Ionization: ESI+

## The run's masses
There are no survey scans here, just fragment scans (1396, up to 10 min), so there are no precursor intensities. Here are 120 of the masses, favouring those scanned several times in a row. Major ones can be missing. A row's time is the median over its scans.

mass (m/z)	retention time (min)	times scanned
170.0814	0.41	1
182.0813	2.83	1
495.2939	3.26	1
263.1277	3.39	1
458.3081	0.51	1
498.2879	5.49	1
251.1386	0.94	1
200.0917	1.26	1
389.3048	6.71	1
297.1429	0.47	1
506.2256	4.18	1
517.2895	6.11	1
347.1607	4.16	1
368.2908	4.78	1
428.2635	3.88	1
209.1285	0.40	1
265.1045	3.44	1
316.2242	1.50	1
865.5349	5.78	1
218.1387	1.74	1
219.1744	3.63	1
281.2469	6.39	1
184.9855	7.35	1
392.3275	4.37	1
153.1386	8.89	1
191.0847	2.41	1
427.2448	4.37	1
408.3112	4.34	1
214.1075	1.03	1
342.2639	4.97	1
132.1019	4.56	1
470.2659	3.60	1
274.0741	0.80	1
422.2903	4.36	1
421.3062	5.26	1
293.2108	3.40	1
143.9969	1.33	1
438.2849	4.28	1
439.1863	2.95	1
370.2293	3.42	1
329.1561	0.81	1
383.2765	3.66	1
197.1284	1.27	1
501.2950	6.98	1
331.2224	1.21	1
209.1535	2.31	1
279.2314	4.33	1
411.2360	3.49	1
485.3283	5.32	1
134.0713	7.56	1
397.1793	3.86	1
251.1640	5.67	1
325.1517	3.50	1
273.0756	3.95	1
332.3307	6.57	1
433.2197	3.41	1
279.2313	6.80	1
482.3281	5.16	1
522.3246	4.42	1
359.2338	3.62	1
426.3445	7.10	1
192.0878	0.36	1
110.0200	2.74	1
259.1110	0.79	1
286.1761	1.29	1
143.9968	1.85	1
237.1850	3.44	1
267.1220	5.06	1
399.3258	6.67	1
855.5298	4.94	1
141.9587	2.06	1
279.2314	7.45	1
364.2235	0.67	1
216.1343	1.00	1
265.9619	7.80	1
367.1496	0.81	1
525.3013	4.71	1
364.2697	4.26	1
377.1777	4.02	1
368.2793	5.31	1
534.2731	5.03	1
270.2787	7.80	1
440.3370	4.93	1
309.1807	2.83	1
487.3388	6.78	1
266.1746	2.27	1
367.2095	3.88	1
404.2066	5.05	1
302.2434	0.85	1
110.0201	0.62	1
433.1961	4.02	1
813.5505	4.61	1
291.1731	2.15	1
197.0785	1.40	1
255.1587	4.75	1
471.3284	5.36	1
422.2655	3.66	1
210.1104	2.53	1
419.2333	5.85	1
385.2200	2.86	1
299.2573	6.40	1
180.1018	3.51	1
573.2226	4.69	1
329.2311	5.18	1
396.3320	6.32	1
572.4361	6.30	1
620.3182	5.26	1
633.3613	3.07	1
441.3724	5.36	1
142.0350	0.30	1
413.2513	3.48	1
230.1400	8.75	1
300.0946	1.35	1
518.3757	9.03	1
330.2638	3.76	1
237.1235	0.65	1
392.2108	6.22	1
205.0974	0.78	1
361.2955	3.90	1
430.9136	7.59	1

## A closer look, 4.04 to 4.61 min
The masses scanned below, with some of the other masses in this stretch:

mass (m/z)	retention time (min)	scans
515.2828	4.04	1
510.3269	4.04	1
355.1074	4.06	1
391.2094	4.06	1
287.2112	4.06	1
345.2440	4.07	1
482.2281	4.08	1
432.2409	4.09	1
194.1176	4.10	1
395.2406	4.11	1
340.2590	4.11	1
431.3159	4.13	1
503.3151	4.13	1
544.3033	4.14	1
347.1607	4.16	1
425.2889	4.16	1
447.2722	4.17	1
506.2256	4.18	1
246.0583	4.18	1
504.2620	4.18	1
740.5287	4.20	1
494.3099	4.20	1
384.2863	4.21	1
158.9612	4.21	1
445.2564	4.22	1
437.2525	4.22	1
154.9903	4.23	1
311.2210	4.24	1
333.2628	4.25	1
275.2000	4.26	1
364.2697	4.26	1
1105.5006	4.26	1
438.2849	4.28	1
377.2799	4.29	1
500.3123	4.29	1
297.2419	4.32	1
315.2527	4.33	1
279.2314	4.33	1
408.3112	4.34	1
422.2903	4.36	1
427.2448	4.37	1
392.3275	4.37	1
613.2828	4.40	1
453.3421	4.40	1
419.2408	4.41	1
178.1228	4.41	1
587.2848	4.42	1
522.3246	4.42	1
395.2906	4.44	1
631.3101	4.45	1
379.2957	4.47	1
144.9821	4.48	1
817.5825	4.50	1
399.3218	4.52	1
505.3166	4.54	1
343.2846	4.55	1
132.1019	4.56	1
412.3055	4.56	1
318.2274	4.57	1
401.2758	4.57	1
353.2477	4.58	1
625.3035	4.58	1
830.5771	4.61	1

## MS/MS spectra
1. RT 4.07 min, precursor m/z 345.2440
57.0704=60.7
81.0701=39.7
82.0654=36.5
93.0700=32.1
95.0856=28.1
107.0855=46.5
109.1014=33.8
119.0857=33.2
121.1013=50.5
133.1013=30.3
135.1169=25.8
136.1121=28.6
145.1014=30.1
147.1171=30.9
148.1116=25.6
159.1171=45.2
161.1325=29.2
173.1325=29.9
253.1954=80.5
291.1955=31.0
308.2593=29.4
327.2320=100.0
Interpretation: Ion formula probably C22H33O3+.
Peak assignments: m/z 57.0704 C4H9+; m/z 81.0701 C6H9+; m/z 93.0700 C7H9+; m/z 95.0856 C7H11+; m/z 107.0855 C8H11+; m/z 109.1014 C8H13+; m/z 119.0857 C9H11+; m/z 121.1013 C9H13+; m/z 133.1013 C10H13+; m/z 135.1169 C10H15+; m/z 145.1014 C11H13+; m/z 147.1171 C11H15+; m/z 159.1171 C12H15+; m/z 161.1325 C12H17+; m/z 173.1325 C13H17+; m/z 253.1954 C19H25+ loss of C3H8O3; m/z 291.1955 C18H27O3+ loss of C4H6; m/z 327.2320 C22H31O2+ loss of H2O

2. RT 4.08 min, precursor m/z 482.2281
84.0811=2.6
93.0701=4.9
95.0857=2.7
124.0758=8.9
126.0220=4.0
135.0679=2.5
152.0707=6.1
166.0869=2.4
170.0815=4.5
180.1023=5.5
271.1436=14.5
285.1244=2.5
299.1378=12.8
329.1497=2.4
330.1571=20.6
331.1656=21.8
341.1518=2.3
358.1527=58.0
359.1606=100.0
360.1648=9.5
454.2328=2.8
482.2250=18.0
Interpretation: Ion C26H32N3O6+, likely [M+H]+ of C26H31N3O6; structure open. Class: Tetrapyrroles and derivatives.
Peak assignments: m/z 93.0701 C7H9+; m/z 124.0758 C7H10NO+; m/z 152.0707 C8H10NO2+; m/z 170.0815 C8H12NO3+; m/z 180.1023 C10H14NO2+; m/z 271.1436 C16H19N2O2+; m/z 299.1378 C17H19N2O3+; m/z 330.1571 C18H22N2O4+•; m/z 331.1656 C18H23N2O4+; m/z 358.1527 C19H22N2O5+•; m/z 359.1606 C19H23N2O5+; m/z 482.2250 precursor

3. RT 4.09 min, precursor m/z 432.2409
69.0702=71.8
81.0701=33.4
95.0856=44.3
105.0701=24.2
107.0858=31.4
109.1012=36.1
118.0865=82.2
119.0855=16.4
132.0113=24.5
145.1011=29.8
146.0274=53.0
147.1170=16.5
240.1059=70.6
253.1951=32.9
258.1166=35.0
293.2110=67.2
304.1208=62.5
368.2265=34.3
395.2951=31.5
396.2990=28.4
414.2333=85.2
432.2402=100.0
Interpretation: Ion formula probably C21H38NO6S+. This scan alone may not settle the call.
Peak assignments: m/z 69.0702 C5H9+; m/z 81.0701 C6H9+; m/z 95.0856 C7H11+; m/z 105.0701 C8H9+; m/z 107.0858 C8H11+; m/z 109.1012 C8H13+; m/z 118.0865 C5H12NO2+; m/z 119.0855 C9H11+; m/z 132.0113 C4H6NO2S+; m/z 145.1011 C11H13+; m/z 146.0274 C5H8NO2S+; m/z 147.1170 C11H15+; m/z 240.1059 C12H18NO2S+; m/z 253.1951 C19H25+; m/z 258.1166 C12H20NO3S+; m/z 293.2110 C18H29O3+; m/z 304.1208 C13H22NO5S+; m/z 368.2265 C20H34NO3S+ loss of CH2O2 + H2O; m/z 414.2333 C21H36NO5S+ loss of H2O; m/z 432.2402 precursor

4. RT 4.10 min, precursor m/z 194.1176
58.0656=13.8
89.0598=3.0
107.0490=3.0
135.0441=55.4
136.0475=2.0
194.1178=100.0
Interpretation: [M]+ of C11H16NO2; best candidate, uncertain: (4-carboxyphenyl)methyl-trimethylazanium, C[N+](C)(C)Cc1ccc(C(=O)O)cc1.
Peak assignments: m/z 58.0656 C3H8N+; m/z 107.0490 C7H7O+ loss of C4H9NO; m/z 135.0441 C8H7O2+ loss of C3H9N; m/z 194.1178 precursor
Chance of each structure for C11H16NO2 [M]+: (4-carboxyphenyl)methyl-trimethylazanium, C[N+](C)(C)Cc1ccc(C(=O)O)cc1 0.58; (3-carboxyphenyl)methyl-trimethylazanium, C[N+](C)(C)Cc1cccc(C(=O)O)c1 0.06; none of these 0.36

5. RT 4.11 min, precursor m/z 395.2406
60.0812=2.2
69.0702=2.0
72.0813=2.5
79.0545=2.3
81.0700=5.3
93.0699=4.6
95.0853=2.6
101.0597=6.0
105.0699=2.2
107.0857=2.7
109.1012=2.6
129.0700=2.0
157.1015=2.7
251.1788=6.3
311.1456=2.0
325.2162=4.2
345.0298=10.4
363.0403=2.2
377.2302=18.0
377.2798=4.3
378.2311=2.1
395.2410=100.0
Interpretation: Ion formula probably C20H36NaO6+.
Peak assignments: m/z 69.0702 C5H9+; m/z 79.0545 C6H7+; m/z 81.0700 C6H9+; m/z 93.0699 C7H9+; m/z 95.0853 C7H11+; m/z 101.0597 C5H9O2+; m/z 105.0699 C8H9+; m/z 107.0857 C8H11+; m/z 109.1012 C8H13+; m/z 129.0700 C10H9+; m/z 157.1015 C12H13+; m/z 251.1788 C19H23+; m/z 311.1456 C14H24NaO6+ loss of C6H12; m/z 377.2302 C20H34NaO5+ loss of H2O; m/z 395.2410 precursor

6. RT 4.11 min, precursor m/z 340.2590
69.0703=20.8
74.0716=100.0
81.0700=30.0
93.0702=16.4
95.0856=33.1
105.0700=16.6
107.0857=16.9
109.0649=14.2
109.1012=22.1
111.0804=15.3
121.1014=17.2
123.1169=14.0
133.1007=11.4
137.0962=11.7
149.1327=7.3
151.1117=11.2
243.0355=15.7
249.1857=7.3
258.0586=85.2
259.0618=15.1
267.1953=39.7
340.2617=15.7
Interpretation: Fragments with one fitting formula: 149.1327 C11H17+, 137.0962 C9H13O+, 133.1007 C10H13+, 123.1169 C9H15+, 121.1014 C9H13+, 109.1012 C8H13+, 109.0649 C7H9O+, 107.0857 C8H11+, 105.0700 C8H9+, 95.0856 C7H11+, 93.0702 C7H9+, 81.0700 C6H9+, 74.0716 C2H8N3+, 69.0703 C5H9+. Formula: undetermined. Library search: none.

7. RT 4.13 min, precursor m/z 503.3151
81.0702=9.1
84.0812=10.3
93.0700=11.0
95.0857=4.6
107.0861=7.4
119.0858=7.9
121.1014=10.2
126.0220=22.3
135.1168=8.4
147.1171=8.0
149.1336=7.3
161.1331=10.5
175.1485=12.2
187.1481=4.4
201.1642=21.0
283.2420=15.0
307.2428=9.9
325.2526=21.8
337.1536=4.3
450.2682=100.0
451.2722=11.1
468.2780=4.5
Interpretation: [M+NH4]+ of C25H43NO6S; best candidate, uncertain: CC(CC(=O)NCCS(=O)(=O)O)C1CCC2C3C(O)CC4CC(O)CCC4(C)C3CCC12C. Class: Steroids and steroid derivatives.
Peak assignments: m/z 81.0702 C6H9+; m/z 84.0812 C5H10N+; m/z 93.0700 C7H9+; m/z 95.0857 C7H11+; m/z 107.0861 C8H11+; m/z 119.0858 C9H11+; m/z 121.1014 C9H13+; m/z 126.0220 C2H8NO3S+; m/z 135.1168 C10H15+; m/z 147.1171 C11H15+; m/z 149.1336 C11H17+; m/z 161.1331 C12H17+; m/z 175.1485 C13H19+; m/z 187.1481 C14H19+; m/z 201.1642 C15H21+; m/z 325.2526 C23H33O+; m/z 450.2682 C25H40NO4S+ loss of 2 H2O + NH3; m/z 468.2780 C25H42NO5S+ loss of H2O + NH3
Chance of each structure for C25H43NO6S [M+NH4]+: CC(CC(=O)NCCS(=O)(=O)O)C1CCC2C3C(O)CC4CC(O)CCC4(C)C3CCC12C 0.60; CC(CC(=O)NCCS(=O)(=O)O)C1CCC2C1C(C)CC1C2C(O)CC2CC(O)CCC21C 0.08; none of these 0.32

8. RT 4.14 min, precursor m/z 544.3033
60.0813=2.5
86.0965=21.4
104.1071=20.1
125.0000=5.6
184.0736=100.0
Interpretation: Fragments with one fitting formula: 104.1071 C5H14NO+, 86.0965 C5H12N+. Tentative formulas, best first: C32H43NNaO5+, score 0.10. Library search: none.

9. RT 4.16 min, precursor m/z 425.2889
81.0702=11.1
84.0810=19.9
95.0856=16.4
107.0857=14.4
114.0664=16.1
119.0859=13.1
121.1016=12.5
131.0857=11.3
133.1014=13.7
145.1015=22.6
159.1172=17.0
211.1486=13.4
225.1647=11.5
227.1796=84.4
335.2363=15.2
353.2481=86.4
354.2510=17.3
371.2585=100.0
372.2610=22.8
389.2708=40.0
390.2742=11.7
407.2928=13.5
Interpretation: Neutral losses: 3 H2O to 371.2585. Fragments with one fitting formula: 159.1172 C12H15+, 145.1015 C11H13+, 133.1014 C10H13+, 131.0857 C10H11+, 121.1016 C9H13+, 119.0859 C9H11+, 114.0664 C4H8N3O+, 107.0857 C8H11+, 95.0856 C7H11+, 84.0810 C5H10N+, 81.0702 C6H9+. Formula: undetermined. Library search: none.

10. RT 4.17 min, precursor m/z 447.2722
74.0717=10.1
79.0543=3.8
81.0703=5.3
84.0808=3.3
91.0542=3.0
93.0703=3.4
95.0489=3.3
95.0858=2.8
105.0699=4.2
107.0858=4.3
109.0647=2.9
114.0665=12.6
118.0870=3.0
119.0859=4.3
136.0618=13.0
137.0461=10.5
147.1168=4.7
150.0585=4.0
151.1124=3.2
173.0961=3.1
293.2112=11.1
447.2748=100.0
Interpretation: Fragments with one fitting formula: 151.1124 C10H15O+, 147.1168 C11H15+, 119.0859 C9H11+, 118.0870 C5H12NO2+, 107.0858 C8H11+, 105.0699 C8H9+, 95.0858 C7H11+, 93.0703 C7H9+, 91.0542 C7H7+, 84.0808 C5H10N+, 81.0703 C6H9+, 79.0543 C6H7+, 74.0717 C2H8N3+. Formula: undetermined. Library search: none.

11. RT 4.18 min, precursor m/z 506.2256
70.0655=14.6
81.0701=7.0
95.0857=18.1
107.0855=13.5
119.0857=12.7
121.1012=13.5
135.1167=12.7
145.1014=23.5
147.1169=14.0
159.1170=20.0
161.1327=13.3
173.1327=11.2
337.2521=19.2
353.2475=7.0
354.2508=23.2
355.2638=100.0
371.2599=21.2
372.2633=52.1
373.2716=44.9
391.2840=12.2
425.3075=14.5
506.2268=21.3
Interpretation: Ion formula probably C26H33N3NaO6+. This scan alone may not settle the call.

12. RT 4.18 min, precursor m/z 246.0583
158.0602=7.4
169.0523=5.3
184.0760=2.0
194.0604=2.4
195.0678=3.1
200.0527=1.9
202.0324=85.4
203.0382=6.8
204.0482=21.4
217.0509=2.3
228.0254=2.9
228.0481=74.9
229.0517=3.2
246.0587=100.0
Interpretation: Ion C13H12NO2S+, likely [M+H]+ of C13H11NO2S; structure open.
Peak assignments: m/z 158.0602 C10H8NO+ loss of C3H4OS; m/z 202.0324 C11H8NOS+ loss of C2H4O; m/z 204.0482 C11H10NOS+ loss of C2H2O; m/z 228.0481 C13H10NOS+ loss of H2O; m/z 246.0587 precursor

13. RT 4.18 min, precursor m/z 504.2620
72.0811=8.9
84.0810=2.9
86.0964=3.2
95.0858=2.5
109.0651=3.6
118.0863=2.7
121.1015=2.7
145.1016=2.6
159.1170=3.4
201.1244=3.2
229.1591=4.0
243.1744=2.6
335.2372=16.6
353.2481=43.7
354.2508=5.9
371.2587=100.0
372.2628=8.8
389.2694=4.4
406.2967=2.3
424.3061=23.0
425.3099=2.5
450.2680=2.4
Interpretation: Ion formula probably C24H42NO8S+.

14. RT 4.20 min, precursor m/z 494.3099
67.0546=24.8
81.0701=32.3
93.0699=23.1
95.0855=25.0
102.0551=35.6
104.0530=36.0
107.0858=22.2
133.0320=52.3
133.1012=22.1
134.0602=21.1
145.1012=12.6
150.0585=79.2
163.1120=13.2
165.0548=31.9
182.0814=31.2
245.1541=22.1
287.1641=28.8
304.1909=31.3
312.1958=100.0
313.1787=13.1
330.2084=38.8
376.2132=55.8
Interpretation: Ion formula probably C27H44NO7+. This scan alone may not settle the call.
Peak assignments: m/z 67.0546 C5H7+; m/z 81.0701 C6H9+; m/z 93.0699 C7H9+; m/z 95.0855 C7H11+; m/z 102.0551 C4H8NO2+; m/z 107.0858 C8H11+; m/z 133.1012 C10H13+; m/z 134.0602 C8H8NO+; m/z 145.1012 C11H13+; m/z 163.1120 C11H15O+; m/z 165.0548 C9H9O3+; m/z 182.0814 C9H12NO3+; m/z 245.1541 C16H21O2+; m/z 287.1641 C18H23O3+; m/z 304.1909 C18H26NO3+; m/z 376.2132 C21H30NO5+

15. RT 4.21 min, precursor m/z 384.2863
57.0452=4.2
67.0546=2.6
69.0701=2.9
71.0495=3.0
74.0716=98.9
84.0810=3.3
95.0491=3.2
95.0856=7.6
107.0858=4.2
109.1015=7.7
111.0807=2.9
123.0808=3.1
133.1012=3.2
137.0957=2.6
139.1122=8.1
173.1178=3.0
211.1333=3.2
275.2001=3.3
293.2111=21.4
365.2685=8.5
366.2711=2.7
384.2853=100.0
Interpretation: Ion formula probably C20H38N3O4+.
Peak assignments: m/z 57.0452 C2H5N2+; m/z 95.0856 C7H11+; m/z 107.0858 C8H11+; m/z 109.1015 C8H13+; m/z 139.1122 C9H15O+; m/z 293.2111 C18H29O3+ loss of C2H9N3O; m/z 384.2853 precursor

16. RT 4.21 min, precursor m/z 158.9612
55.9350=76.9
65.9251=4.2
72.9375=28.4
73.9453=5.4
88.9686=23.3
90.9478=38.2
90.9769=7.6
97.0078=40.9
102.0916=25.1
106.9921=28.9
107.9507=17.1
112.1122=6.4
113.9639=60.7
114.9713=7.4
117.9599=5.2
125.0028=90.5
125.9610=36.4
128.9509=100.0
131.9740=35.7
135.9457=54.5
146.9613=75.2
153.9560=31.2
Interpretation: Reads as inorganic or metal-containing ion.

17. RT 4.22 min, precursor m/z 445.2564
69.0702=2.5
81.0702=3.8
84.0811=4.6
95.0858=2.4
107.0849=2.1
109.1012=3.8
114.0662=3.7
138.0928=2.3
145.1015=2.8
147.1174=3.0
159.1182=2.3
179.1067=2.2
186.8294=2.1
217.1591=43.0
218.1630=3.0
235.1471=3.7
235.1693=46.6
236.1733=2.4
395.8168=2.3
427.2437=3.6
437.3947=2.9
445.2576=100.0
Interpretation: Ion formula probably C24H38NaO6+. This scan alone may not settle the call.
Peak assignments: m/z 69.0702 C5H9+; m/z 81.0702 C6H9+; m/z 95.0858 C7H11+; m/z 107.0849 C8H11+; m/z 109.1012 C8H13+; m/z 145.1015 C11H13+; m/z 147.1174 C11H15+; m/z 179.1067 C11H15O2+; m/z 217.1591 C15H21O+; m/z 235.1693 C15H23O2+; m/z 427.2437 C24H36NaO5+ loss of H2O; m/z 445.2576 precursor

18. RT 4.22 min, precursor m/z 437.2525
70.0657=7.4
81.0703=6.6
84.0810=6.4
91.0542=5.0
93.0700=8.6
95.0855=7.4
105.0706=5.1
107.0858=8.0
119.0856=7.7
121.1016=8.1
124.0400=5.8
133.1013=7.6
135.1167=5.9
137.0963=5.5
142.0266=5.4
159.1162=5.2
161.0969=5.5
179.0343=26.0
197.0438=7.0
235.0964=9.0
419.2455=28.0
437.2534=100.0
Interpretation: Fragments with one fitting formula: 159.1162 C12H15+, 137.0963 C9H13O+, 135.1167 C10H15+, 133.1013 C10H13+, 124.0400 C6H6NO2+, 121.1016 C9H13+, 119.0856 C9H11+, 107.0858 C8H11+, 105.0706 C8H9+, 95.0855 C7H11+, 93.0700 C7H9+, 91.0542 C7H7+, 84.0810 C5H10N+, 81.0703 C6H9+, 70.0657 C4H8N+. Formula: undetermined. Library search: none.

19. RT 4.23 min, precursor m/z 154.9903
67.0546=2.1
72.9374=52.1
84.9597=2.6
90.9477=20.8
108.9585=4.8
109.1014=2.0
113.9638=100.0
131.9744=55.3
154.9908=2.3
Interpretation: Reads as inorganic or metal-containing ion.

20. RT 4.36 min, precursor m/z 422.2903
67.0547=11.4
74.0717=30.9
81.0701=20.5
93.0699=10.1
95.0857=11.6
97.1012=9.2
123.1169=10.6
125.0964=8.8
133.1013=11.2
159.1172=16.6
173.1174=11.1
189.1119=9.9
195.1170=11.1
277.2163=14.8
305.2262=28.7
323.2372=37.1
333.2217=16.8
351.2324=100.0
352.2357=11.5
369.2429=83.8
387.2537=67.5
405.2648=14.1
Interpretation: [M+NH4]+ of C24H36O5; a weak lead is 3a-7,12-diketo-cholanic-acid, CC(CCC(=O)O)C1CCC2C3C(=O)CC4CC(O)CCC4(C)C3CC(=O)C12C or something close to it. Class: Steroids and steroid derivatives.
Peak assignments: m/z 67.0547 C5H7+; m/z 81.0701 C6H9+; m/z 93.0699 C7H9+; m/z 95.0857 C7H11+; m/z 97.1012 C7H13+; m/z 123.1169 C9H15+; m/z 125.0964 C8H13O+; m/z 133.1013 C10H13+; m/z 159.1172 C12H15+; m/z 173.1174 C9H17O3+; m/z 189.1119 C9H17O4+; m/z 195.1170 C15H15+; m/z 277.2163 C18H29O2+; m/z 305.2262 C23H29+; m/z 323.2372 C23H31O+; m/z 333.2217 C24H29O+; m/z 351.2324 C24H31O2+; m/z 369.2429 C24H33O3+ loss of 2 H2O + NH3; m/z 387.2537 C24H35O4+ loss of H2O + NH3; m/z 405.2648 C24H37O5+ loss of NH3
Chance of each structure for C24H36O5 [M+NH4]+: 3a-7,12-diketo-cholanic-acid, CC(CCC(=O)O)C1CCC2C3C(=O)CC4CC(O)CCC4(C)C3CC(=O)C12C 0.32; 3alpha-Hydroxy-1,7-dioxo-5beta-cholan-24-oic Acid, CC(CCC(=O)O)C1CCC2C3C(=O)CC4CC(O)CC(=O)C4(C)C3CCC12C 0.05; CC(CCC(=O)O)C1CCC2C3CC(=O)C4CC(=O)CCC4(C)C3CC(O)C12C 0.03; none of these 0.60

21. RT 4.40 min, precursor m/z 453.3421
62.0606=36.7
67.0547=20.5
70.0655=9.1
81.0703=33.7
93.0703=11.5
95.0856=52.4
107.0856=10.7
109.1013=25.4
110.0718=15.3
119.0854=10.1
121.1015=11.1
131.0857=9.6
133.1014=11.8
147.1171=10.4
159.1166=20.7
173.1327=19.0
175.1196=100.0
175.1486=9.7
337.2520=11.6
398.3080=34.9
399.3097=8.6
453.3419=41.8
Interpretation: Fragments with one fitting formula: 173.1327 C13H17+, 159.1166 C12H15+, 147.1171 C11H15+, 133.1014 C10H13+, 131.0857 C10H11+, 121.1015 C9H13+, 119.0854 C9H11+, 109.1013 C8H13+, 107.0856 C8H11+, 95.0856 C7H11+, 93.0703 C7H9+, 81.0703 C6H9+, 70.0655 C4H8N+, 67.0547 C5H7+, 62.0606 C2H8NO+. Formula: undetermined. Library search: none.

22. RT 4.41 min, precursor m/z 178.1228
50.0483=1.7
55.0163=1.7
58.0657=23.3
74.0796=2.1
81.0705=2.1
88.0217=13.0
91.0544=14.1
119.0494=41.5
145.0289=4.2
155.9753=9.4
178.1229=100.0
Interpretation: Composition C11H16NO+; not identified further.
Peak assignments: m/z 58.0657 C3H8N+; m/z 81.0705 C6H9+ loss of C5H7NO; m/z 91.0544 C7H7+ loss of C4H9NO; m/z 119.0494 C8H7O+ loss of C3H9N; m/z 178.1229 precursor
Chance of each structure for C11H16NO [M]+: (3-formylphenyl)methyl-trimethylazanium, C[N+](C)(C)Cc1cccc(C=O)c1 0.34; (2-formylphenyl)methyl-trimethylazanium, C[N+](C)(C)Cc1ccccc1C=O 0.27; trimethyl(phenacyl)azanium, C[N+](C)(C)CC(=O)c1ccccc1 0.16; (4-formylphenyl)methyl-trimethylazanium, C[N+](C)(C)Cc1ccc(C=O)cc1 0.04; none of these 0.19

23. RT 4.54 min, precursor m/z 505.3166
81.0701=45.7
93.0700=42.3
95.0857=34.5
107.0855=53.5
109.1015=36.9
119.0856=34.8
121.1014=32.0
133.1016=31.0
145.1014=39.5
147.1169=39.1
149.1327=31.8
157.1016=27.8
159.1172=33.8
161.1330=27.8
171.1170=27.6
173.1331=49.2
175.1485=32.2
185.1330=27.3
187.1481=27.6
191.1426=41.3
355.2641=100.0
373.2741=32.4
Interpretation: Neutral losses: C5H8O4 to 373.2741. Fragments with one fitting formula: 173.1331 C13H17+, 171.1170 C13H15+, 161.1330 C12H17+, 159.1172 C12H15+, 157.1016 C12H13+, 149.1327 C11H17+, 147.1169 C11H15+, 145.1014 C11H13+, 133.1016 C10H13+, 121.1014 C9H13+, 119.0856 C9H11+, 109.1015 C8H13+, 107.0855 C8H11+, 95.0857 C7H11+, 93.0700 C7H9+, 81.0701 C6H9+. Formula: undetermined. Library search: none.

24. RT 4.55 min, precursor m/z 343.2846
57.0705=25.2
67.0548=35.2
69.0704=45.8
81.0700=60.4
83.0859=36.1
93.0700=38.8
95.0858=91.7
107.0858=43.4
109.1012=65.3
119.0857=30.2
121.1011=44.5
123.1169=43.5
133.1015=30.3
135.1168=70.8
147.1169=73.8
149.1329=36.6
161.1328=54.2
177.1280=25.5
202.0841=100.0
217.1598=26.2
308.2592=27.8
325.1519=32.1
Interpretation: Ion formula probably C20H39O4+.
Peak assignments: m/z 57.0705 C4H9+; m/z 67.0548 C5H7+; m/z 69.0704 C5H9+; m/z 81.0700 C6H9+; m/z 83.0859 C6H11+; m/z 93.0700 C7H9+; m/z 95.0858 C7H11+; m/z 107.0858 C8H11+; m/z 109.1012 C8H13+; m/z 119.0857 C9H11+; m/z 121.1011 C9H13+; m/z 123.1169 C9H15+; m/z 133.1015 C10H13+; m/z 135.1168 C10H15+; m/z 147.1169 C11H15+; m/z 149.1329 C11H17+; m/z 161.1328 C12H17+; m/z 177.1280 C12H17O+

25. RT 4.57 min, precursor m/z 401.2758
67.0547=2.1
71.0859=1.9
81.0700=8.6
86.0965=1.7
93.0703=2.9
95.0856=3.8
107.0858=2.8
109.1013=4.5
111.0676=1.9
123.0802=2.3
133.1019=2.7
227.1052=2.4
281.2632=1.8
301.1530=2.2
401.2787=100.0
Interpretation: Ion formula probably C22H38N2NaO3+. Another ion of the same compound would help confirm this.
Peak assignments: m/z 67.0547 C5H7+; m/z 71.0859 C5H11+; m/z 81.0700 C6H9+; m/z 86.0965 C5H12N+; m/z 93.0703 C7H9+; m/z 95.0856 C7H11+; m/z 107.0858 C8H11+; m/z 109.1013 C8H13+; m/z 123.0802 C8H11O+; m/z 133.1019 C10H13+; m/z 227.1052 C13H16NaO2+; m/z 301.1530 C15H22N2NaO3+; m/z 401.2787 precursor

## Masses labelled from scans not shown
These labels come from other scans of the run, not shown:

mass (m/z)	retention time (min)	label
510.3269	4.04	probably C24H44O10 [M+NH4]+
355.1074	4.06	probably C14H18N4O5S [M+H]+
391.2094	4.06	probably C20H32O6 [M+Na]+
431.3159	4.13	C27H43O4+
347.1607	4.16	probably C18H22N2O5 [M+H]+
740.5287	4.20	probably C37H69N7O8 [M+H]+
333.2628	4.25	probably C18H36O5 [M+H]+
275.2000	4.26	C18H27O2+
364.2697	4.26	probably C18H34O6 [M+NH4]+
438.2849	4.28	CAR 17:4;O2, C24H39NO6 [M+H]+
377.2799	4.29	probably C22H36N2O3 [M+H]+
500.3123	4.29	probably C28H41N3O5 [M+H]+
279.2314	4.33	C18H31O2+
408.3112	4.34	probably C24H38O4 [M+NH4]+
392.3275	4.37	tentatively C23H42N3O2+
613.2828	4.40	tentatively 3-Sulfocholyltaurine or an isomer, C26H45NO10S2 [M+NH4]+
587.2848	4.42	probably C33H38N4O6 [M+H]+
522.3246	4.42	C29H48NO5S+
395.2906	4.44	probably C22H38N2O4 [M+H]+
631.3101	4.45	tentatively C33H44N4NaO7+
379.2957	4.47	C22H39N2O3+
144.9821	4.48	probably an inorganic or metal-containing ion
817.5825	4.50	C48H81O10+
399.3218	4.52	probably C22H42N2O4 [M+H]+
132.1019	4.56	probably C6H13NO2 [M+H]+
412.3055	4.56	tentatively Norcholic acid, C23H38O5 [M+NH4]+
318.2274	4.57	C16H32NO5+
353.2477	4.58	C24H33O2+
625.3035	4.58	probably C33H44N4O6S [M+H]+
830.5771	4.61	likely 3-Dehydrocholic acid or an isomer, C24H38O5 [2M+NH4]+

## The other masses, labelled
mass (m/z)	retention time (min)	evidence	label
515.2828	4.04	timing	probably [M+Na]+ of the molecule that gives 510.3269 (C24H44O10)
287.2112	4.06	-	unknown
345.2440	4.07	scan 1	tentatively C22H33O3+
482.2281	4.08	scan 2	probably C26H31N3O6 [M+H]+
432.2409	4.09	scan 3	tentatively C21H38NO6S+
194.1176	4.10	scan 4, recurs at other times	tentatively (4-carboxyphenyl)methyl-trimethylazanium, C11H16NO2 [M]+, usually a lab contaminant (perhaps background, or a peak's tail)
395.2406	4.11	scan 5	tentatively C20H36NaO6+
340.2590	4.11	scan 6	unknown
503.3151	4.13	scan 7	tentatively CC(CC(=O)NCCS(=O)(=O)O)C1CCC2C3C(O)CC4CC(O)CCC4(C)C3CCC12C, C25H43NO6S [M+NH4]+
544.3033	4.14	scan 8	unknown
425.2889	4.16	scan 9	unknown
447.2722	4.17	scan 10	unknown
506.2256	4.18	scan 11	tentatively C26H33N3NaO6+
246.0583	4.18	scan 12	probably C13H11NO2S [M+H]+
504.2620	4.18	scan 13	tentatively C24H42NO8S+
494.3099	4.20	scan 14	tentatively C27H44NO7+
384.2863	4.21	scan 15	tentatively C20H38N3O4+
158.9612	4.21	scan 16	probably an inorganic or metal-containing ion
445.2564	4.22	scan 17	tentatively C24H38NaO6+
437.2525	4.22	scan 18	unknown
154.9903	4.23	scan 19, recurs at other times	probably an inorganic or metal-containing ion (perhaps background, or a peak's tail)
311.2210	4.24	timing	probably [M+H-2H2O]+ of the molecule that gives 364.2697 (C18H34O6)
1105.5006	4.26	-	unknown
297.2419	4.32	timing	probably [M+H-2H2O]+ of the molecule that gives 333.2628 (C18H36O5)
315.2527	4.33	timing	probably [M+H-H2O]+ of the molecule that gives 333.2628 (C18H36O5)
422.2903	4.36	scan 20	tentatively 3a-7,12-diketo-cholanic-acid or an isomer, C24H36O5 [M+NH4]+
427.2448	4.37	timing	probably [M+Na]+ of the molecule that gives 422.2903 (tentatively 3a-7,12-diketo-cholanic-acid or an isomer)
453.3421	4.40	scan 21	unknown
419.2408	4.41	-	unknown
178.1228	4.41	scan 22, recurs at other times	C11H16NO+ (perhaps background, or a peak's tail)
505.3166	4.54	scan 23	unknown
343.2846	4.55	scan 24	tentatively C20H39O4+
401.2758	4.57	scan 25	tentatively C22H38N2NaO3+

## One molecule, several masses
- At 4.04 min, 2 masses probably come from one molecule, C24H44O10: 510.3269 [M+NH4]+ and 515.2828 [M+Na]+.
- At 4.25 min, 3 masses probably come from one molecule, C18H36O5: 333.2628 [M+H]+, 315.2527 [M+H-H2O]+ and 297.2419 [M+H-2H2O]+.
- At 4.26 min, 2 masses probably come from one molecule, C18H34O6: 364.2697 [M+NH4]+ and 311.2210 [M+H-2H2O]+.
- At 4.36 min, 2 masses probably come from one molecule, tentatively 3a-7,12-diketo-cholanic-acid or an isomer (C24H36O5): 422.2903 [M+NH4]+ and 427.2448 [M+Na]+.